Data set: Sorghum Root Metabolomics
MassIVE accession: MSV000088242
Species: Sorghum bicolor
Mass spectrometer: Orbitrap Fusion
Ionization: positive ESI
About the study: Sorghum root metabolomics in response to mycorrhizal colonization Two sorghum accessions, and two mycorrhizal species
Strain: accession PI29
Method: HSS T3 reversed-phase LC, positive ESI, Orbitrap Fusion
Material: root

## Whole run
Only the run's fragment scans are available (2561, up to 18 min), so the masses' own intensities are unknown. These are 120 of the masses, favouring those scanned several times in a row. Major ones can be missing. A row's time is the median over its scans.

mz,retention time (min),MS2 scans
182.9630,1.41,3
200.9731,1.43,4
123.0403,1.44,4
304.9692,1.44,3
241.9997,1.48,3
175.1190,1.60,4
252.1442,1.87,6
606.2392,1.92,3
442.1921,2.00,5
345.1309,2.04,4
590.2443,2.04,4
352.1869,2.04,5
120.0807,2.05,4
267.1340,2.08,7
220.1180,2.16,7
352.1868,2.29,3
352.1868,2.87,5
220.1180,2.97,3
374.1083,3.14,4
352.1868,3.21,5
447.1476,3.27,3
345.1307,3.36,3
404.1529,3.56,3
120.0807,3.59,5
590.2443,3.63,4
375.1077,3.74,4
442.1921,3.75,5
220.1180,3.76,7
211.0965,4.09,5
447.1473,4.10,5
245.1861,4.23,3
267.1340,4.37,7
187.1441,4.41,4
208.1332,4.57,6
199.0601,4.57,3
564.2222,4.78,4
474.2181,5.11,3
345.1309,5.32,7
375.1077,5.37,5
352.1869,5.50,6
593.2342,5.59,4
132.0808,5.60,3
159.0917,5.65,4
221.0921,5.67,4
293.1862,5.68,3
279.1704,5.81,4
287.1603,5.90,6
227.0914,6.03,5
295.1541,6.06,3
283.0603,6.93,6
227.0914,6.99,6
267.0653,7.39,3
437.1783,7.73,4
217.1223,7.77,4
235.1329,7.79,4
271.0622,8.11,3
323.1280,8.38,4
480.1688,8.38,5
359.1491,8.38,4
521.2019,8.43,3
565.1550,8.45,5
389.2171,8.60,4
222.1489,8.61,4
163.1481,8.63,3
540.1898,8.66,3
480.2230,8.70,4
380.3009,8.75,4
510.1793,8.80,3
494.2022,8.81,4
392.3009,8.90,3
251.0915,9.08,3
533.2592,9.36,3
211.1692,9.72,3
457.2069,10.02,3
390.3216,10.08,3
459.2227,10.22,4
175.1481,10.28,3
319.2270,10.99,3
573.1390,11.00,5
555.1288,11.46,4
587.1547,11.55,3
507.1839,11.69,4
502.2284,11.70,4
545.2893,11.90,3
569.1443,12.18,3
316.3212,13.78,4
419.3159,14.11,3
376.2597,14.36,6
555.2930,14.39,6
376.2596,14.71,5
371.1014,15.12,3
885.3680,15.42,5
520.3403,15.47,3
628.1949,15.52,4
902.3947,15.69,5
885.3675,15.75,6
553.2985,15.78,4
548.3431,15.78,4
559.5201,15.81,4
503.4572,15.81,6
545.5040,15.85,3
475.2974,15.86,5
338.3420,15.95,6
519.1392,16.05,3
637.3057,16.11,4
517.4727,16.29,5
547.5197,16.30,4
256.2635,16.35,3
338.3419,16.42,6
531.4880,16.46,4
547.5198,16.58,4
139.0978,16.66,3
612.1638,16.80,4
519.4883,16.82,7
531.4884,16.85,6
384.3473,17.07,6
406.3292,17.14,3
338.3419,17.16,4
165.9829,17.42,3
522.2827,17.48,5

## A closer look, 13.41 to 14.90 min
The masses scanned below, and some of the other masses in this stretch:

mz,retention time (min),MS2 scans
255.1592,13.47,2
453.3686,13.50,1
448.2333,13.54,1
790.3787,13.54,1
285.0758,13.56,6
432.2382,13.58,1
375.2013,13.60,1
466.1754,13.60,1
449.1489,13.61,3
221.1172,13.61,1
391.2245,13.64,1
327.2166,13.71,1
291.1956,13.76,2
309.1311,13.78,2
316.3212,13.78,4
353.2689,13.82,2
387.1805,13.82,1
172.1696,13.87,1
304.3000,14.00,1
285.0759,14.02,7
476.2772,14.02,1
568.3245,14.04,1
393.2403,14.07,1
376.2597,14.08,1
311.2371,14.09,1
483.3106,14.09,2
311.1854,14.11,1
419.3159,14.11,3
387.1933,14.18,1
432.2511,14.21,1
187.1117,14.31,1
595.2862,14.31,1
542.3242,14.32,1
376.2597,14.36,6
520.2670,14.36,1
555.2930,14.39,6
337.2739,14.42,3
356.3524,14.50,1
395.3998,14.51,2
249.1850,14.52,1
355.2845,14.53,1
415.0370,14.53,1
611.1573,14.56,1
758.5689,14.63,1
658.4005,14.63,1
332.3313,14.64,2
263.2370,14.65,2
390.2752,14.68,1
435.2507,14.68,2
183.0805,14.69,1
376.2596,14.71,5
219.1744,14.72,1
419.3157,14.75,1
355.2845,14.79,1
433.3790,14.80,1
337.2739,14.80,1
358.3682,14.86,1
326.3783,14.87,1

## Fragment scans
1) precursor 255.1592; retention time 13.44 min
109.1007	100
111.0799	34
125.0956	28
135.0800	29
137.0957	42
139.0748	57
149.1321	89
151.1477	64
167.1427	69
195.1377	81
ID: The ion is C14H23O4+.
Peaks:
  109.1007 C8H13+
  111.0799 C7H11O+
  125.0956 C8H13O+
  135.0800 C9H11O+
  137.0957 C9H13O+
  139.0748 C8H11O2+
  149.1321 C11H17+
  151.1477 C11H19+
  167.1427 C11H19O+
  195.1377 C12H19O2+

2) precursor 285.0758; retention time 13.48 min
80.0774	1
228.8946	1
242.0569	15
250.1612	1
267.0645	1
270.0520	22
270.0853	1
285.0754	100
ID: [M+H]+ of C16H12O5; a weak lead is Acacetin, COc1ccc(-c2cc(=O)c3c(O)cc(O)cc3o2)cc1 or something close to it.
Chance of each structure for C16H12O5 [M+H]+:
  Acacetin, COc1ccc(-c2cc(=O)c3c(O)cc(O)cc3o2)cc1: 0.21
  Genkwanin, COc1cc(O)c2c(=O)cc(-c3ccc(O)cc3)oc2c1: 0.08
  other: 0.71
Peaks:
  242.0569 C14H10O4+•
  270.0520 C15H10O5+•
  285.0754 C16H13O5+ (precursor)

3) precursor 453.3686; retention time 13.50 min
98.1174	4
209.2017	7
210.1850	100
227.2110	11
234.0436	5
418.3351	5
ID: Best ion formula, uncertain: C26H49N2O4+.
Peaks:
  210.1850 C13H24NO+
  227.2110 C13H27N2O+

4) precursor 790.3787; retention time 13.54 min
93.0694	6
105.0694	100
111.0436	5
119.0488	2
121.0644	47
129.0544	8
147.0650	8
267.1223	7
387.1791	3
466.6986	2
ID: Best ion formula, uncertain: C44H56NO12+. This ion alone may not settle the call.
Peaks:
  93.0694 C7H9+
  105.0694 C8H9+
  111.0436 C6H7O2+
  121.0644 C8H9O+
  129.0544 C6H9O3+
  147.0650 C6H11O4+
  267.1223 C14H19O5+

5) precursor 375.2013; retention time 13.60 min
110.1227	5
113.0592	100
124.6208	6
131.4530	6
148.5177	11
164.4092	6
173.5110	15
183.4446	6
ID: Best ion formula, uncertain: C18H31O8+. This scan alone may not settle the call.
Chance of each structure for C18H30O8 [M+H]+:
  C=C(C)C(=O)OCCOCCOCCOCCOCCOC(=O)C(=C)C: 0.07
  CC(O)COCC(COCC(C)C=CC(=O)O)OCC(C)C=CC(=O)O: 0.04
  other: 0.89
Peaks:
  113.0592 C6H9O2+

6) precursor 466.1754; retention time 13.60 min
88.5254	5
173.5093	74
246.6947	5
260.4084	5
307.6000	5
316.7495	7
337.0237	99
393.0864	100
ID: Best ion formula, uncertain: C19H34NO8P2+. This ion alone may not settle the call.

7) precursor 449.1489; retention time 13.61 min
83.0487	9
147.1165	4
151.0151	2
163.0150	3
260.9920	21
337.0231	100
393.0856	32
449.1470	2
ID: Likely formula C19H30O8P2 ([M+H]+, ion C19H31O8P2+).
Chance of each structure for C19H30O8P2 [M+H]+:
  CC(C)(C)c1ccc(OP2(=O)OCC3(COP(=O)(O)OC3)CO2)c(C(C)(C)C)c1: 0.51
  other: 0.49
Peaks:
  83.0487 C5H7O+
  147.1165 C11H15+
  260.9920 C5H11O8P2+
  337.0231 C11H15O8P2+
  393.0856 C15H23O8P2+
  449.1470 C19H31O8P2+ (precursor)

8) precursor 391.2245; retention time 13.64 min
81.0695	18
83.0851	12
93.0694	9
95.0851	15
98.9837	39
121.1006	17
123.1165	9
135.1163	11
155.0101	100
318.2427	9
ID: Best ion formula, uncertain: C19H36O6P+.
Peaks:
  81.0695 C6H9+
  83.0851 C6H11+
  93.0694 C7H9+
  95.0851 C7H11+
  98.9837 H4O4P+
  121.1006 C9H13+
  123.1165 C9H15+
  135.1163 C10H15+
  155.0101 C3H8O5P+

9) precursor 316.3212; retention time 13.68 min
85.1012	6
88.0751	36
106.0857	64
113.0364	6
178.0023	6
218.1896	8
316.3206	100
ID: The ion is C19H42NO2+.
Peaks:
  85.1012 C6H13+
  316.3206 C19H42NO2+ (precursor)

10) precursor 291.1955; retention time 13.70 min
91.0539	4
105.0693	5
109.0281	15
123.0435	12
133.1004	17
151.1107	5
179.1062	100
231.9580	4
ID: The ion is C18H27O3+.
Peaks:
  91.0539 C7H7+
  105.0693 C8H9+
  109.0281 C6H5O2+
  123.0435 C7H7O2+
  133.1004 C10H13+
  151.1107 C10H15O+
  179.1062 C11H15O2+

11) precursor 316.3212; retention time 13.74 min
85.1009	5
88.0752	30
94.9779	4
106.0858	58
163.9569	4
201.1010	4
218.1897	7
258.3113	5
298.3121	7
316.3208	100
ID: The ion is C19H42NO2+. This scan alone may not settle the call.
Peaks:
  85.1009 C6H13+
  316.3208 C19H42NO2+ (precursor)

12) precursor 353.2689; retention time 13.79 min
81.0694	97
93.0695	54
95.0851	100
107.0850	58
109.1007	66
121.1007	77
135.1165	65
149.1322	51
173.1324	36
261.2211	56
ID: Lipid MG 18:3 (C21H36O4, [M+H]+); chains and positions are not fixed.
Peaks:
  81.0694 C6H9+
  93.0695 C7H9+
  95.0851 C7H11+
  107.0850 C8H11+
  109.1007 C8H13+
  121.1007 C9H13+
  135.1165 C10H15+
  149.1322 C11H17+
  173.1324 C13H17+
  261.2211 C18H29O+

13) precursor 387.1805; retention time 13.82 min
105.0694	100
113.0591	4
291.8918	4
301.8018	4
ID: Likely formula C22H26O6 ([M+H]+, ion C22H27O6+).
Chance of each structure for C22H26O6 [M+H]+:
  Cc1ccc(C2OC3COC(c4ccc(C)cc4)OC3C(C(O)CO)O2)cc1: 0.48
  other: 0.52
Peaks:
  105.0694 C8H9+
  113.0591 C6H9O2+

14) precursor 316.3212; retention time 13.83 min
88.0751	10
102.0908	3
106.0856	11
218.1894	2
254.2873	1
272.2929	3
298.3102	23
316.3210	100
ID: The ion is C19H42NO2+.
Peaks:
  298.3102 C19H40NO+
  316.3210 C19H42NO2+ (precursor)

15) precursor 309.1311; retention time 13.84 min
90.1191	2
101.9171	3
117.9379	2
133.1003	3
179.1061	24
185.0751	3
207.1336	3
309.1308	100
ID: Tentatively C=C(C)C(=O)OCCOCCOCCOC(=O)C(=C)C (C14H22O6, [M+Na]+). This ion alone may not settle the call.
Peaks:
  133.1003 C10H13+
  179.1061 C11H15O2+
  309.1308 C14H22NaO6+ (precursor)

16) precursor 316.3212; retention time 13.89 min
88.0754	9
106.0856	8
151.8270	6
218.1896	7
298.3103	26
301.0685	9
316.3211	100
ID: The ion is C19H42NO2+.
Peaks:
  88.0754 C4H10NO+
  106.0856 C4H12NO2+
  298.3103 C19H40NO+
  316.3211 C19H42NO2+ (precursor)

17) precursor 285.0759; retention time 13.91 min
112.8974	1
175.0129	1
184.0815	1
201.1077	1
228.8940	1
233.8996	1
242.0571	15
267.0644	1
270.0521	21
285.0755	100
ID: [M+H]+ of C16H12O5; a weak lead is Acacetin, COc1ccc(-c2cc(=O)c3c(O)cc(O)cc3o2)cc1 or something close to it.
Chance of each structure for C16H12O5 [M+H]+:
  Acacetin, COc1ccc(-c2cc(=O)c3c(O)cc(O)cc3o2)cc1: 0.21
  Genkwanin, COc1cc(O)c2c(=O)cc(-c3ccc(O)cc3)oc2c1: 0.08
  other: 0.71
Peaks:
  242.0571 C14H10O4+•
  270.0521 C15H10O5+•
  285.0755 C16H13O5+ (precursor)

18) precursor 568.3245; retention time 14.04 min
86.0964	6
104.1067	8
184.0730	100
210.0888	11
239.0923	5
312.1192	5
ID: Tentatively the lipid PC 18:1;O2 (C26H50NO10P, [M+H]+).
Peaks:
  86.0964 C5H12N+
  104.1067 C5H14NO+
  184.0730 C5H15NO4P+
  210.0888 C7H17NO4P+
  312.1192 C11H23NO7P+

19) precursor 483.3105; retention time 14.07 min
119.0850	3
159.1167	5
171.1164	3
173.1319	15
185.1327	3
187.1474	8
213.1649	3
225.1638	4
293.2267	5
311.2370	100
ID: The ion is C30H43O5+.

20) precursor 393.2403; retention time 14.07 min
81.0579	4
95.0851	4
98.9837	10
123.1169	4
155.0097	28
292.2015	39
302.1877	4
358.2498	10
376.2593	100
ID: Best ion formula, uncertain: C19H38O6P+. Some main peaks are unassigned, so the spectrum may be mixed.

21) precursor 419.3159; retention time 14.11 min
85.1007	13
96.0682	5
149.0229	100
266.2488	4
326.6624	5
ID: Likely formula C26H42O4 ([M+H]+, ion C26H43O4+). Likely class: Benzene and substituted derivatives.
Peaks:
  85.1007 C6H13+
  149.0229 C8H5O3+

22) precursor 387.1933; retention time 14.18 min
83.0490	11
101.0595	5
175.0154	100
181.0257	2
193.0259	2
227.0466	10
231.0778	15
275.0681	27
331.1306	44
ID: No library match. No formula scored well. Precursor loses C4H8 to 331.1306. Fragments with one fitting formula: 83.0490 C5H7O+.

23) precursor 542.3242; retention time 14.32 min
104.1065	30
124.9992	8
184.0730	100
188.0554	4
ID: Likely the lipid LPC 20:5 (C28H48NO7P, [M+H]+).
Peaks:
  104.1065 C5H14NO+
  124.9992 C2H6O4P+
  184.0730 C5H15NO4P+

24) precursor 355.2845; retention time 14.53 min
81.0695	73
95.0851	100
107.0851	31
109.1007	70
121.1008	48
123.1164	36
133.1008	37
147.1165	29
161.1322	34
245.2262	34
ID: The ion is C21H39O4+.
Peaks:
  81.0695 C6H9+
  95.0851 C7H11+
  107.0851 C8H11+
  109.1007 C8H13+
  121.1008 C9H13+
  123.1164 C9H15+
  133.1008 C10H13+
  147.1165 C11H15+
  161.1322 C12H17+
  245.2262 C18H29+

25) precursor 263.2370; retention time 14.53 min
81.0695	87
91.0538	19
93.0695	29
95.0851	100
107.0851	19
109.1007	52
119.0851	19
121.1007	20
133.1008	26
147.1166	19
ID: The ion is C18H31O+. Likely class: Fatty Acyls.
Peaks:
  81.0695 C6H9+
  91.0538 C7H7+
  93.0695 C7H9+
  95.0851 C7H11+
  107.0851 C8H11+
  109.1007 C8H13+
  119.0851 C9H11+
  121.1007 C9H13+
  133.1008 C10H13+
  147.1166 C11H15+

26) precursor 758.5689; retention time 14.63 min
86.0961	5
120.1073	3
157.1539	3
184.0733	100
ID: Lipid PC 34:2 (C42H80NO8P, [M+H]+); chains and positions are not fixed.
Peaks:
  86.0961 C5H12N+
  184.0733 C5H15NO4P+

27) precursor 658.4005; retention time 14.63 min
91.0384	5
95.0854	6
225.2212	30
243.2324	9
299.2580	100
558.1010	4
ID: Likely formula C30H56O14 ([M+NH4]+, ion C30H60NO14+). Likely class: Glycerolipids.
Peaks:
  91.0384 C3H7O3+
  95.0854 C7H11+
  225.2212 C15H29O+
  299.2580 C18H35O3+

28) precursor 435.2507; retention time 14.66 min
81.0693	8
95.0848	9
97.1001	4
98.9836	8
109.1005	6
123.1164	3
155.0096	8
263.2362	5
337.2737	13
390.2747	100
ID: The ion is C21H40O7P+. Some main peaks are unassigned, so the spectrum may be mixed.

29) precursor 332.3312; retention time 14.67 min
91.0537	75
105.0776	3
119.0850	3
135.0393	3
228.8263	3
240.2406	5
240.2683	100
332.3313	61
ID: The ion is C23H42N+. Likely class: Benzene and substituted derivatives.
Peaks:
  91.0537 C7H7+
  240.2683 C16H34N+
  332.3313 C23H42N+ (precursor)

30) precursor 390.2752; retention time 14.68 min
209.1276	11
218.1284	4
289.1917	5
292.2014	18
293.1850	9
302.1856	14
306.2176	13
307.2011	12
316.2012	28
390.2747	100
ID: The ion is C22H36N3O3+.
Peaks:
  209.1276 C11H17N2O2+
  218.1284 C12H16N3O+
  292.2014 C16H26N3O2+
  293.1850 C16H25N2O3+
  302.1856 C17H24N3O2+
  307.2011 C17H27N2O3+
  316.2012 C18H26N3O2+
  390.2747 C22H36N3O3+ (precursor)

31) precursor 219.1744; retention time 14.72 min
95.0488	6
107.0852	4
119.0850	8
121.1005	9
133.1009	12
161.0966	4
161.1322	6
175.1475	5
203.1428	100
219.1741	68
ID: The ion is C15H23O+. Likely class: Benzene and substituted derivatives.
Peaks:
  95.0488 C6H7O+
  107.0852 C8H11+
  119.0850 C9H11+
  121.1005 C9H13+
  133.1009 C10H13+
  161.1322 C12H17+
  175.1475 C13H19+
  203.1428 C14H19O+
  219.1741 C15H23O+ (precursor)

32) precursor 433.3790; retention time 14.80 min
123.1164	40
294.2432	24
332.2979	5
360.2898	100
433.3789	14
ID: Best ion formula, uncertain: C27H49N2O2+.

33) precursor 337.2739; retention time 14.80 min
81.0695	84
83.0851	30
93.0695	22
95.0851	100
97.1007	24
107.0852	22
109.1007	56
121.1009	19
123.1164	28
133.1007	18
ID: Tentatively the lipid MG 18:2 (C21H38O4, [M+H-H2O]+).
Peaks:
  81.0695 C6H9+
  83.0851 C6H11+
  93.0695 C7H9+
  95.0851 C7H11+
  97.1007 C7H13+
  107.0852 C8H11+
  109.1007 C8H13+
  121.1009 C9H13+
  123.1164 C9H15+
  133.1007 C10H13+

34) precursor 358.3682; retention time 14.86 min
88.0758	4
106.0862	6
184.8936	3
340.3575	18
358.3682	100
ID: The ion is C22H48NO2+.

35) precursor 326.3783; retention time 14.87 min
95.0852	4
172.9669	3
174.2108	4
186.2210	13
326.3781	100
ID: The ion is C22H48N+. Likely class: Organonitrogen compounds.
Peaks:
  186.2210 C12H28N+
  326.3781 C22H48N+ (precursor)

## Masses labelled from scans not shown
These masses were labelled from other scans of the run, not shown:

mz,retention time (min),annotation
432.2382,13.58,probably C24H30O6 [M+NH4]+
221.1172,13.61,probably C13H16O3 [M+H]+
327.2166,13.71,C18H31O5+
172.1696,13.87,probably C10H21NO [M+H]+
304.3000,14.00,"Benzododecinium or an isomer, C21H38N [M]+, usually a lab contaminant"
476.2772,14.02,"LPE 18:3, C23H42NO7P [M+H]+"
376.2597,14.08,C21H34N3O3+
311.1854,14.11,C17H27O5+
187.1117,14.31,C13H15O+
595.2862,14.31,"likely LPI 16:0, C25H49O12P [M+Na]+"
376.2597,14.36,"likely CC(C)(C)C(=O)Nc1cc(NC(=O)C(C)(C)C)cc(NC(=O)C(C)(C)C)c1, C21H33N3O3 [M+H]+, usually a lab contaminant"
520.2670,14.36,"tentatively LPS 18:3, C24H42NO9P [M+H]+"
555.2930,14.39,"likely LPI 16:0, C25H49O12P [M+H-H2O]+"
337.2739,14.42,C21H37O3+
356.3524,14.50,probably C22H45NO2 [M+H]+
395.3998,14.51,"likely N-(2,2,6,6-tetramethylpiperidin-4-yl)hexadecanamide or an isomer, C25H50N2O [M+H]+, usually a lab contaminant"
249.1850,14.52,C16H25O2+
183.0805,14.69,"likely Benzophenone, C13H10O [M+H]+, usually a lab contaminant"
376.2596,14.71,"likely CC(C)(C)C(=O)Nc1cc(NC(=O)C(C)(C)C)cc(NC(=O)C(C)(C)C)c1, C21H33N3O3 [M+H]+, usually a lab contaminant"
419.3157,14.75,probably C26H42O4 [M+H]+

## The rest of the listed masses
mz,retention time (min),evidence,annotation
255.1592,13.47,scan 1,C14H23O4+
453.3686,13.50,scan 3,tentatively C26H49N2O4+
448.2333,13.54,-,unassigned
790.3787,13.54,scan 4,tentatively C44H56NO12+
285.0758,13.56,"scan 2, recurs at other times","tentatively Acacetin or an isomer, C16H12O5 [M+H]+ (perhaps background, or a peak's tail)"
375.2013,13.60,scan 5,tentatively C18H31O8+
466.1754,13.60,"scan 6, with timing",probably [M+NH4]+ of the molecule that gives 449.1489 (C19H30O8P2)
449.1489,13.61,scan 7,probably C19H30O8P2 [M+H]+
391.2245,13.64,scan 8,tentatively C19H36O6P+
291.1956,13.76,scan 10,C18H27O3+
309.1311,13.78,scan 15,"tentatively C=C(C)C(=O)OCCOCCOCCOC(=O)C(=C)C, C14H22O6 [M+Na]+, usually a lab contaminant"
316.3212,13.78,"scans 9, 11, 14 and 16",C19H42NO2+
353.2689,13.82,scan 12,"MG 18:3, C21H36O4 [M+H]+"
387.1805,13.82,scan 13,probably C22H26O6 [M+H]+
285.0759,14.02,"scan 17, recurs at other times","tentatively Acacetin or an isomer, C16H12O5 [M+H]+ (perhaps background, or a peak's tail)"
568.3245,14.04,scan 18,"tentatively PC 18:1;O2, C26H50NO10P [M+H]+"
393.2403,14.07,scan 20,tentatively C19H38O6P+ (the spectrum may be mixed)
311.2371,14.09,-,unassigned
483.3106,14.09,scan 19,probably C30H43O5+
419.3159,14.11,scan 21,probably C26H42O4 [M+H]+
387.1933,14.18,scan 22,unassigned
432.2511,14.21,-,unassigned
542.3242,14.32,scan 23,"likely LPC 20:5, C28H48NO7P [M+H]+"
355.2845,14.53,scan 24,C21H39O4+
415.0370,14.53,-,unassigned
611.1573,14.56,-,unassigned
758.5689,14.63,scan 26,"PC 34:2, C42H80NO8P [M+H]+"
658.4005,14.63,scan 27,probably C30H56O14 [M+NH4]+
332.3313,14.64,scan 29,C23H42N+
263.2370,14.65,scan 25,C18H31O+
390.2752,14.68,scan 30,C22H36N3O3+
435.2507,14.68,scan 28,probably C21H40O7P+ (the spectrum may be mixed)
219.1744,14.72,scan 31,C15H23O+
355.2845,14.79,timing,probably [M+H]+ of the molecule that gives 337.2739 (tentatively MG 18:2)
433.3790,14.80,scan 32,tentatively C27H49N2O2+
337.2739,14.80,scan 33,"tentatively MG 18:2, C21H38O4 [M+H-H2O]+"
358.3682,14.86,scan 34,probably C22H48NO2+
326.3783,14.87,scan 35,C22H48N+

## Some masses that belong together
- At 13.61 min, 2 masses probably come from one molecule, C19H30O8P2: 449.1489 [M+H]+ and 466.1754 [M+NH4]+.
- At 14.80 min, 2 masses probably come from one molecule, tentatively MG 18:2 (C21H38O4): 337.2739 [M+H-H2O]+ and 355.2845 [M+H]+.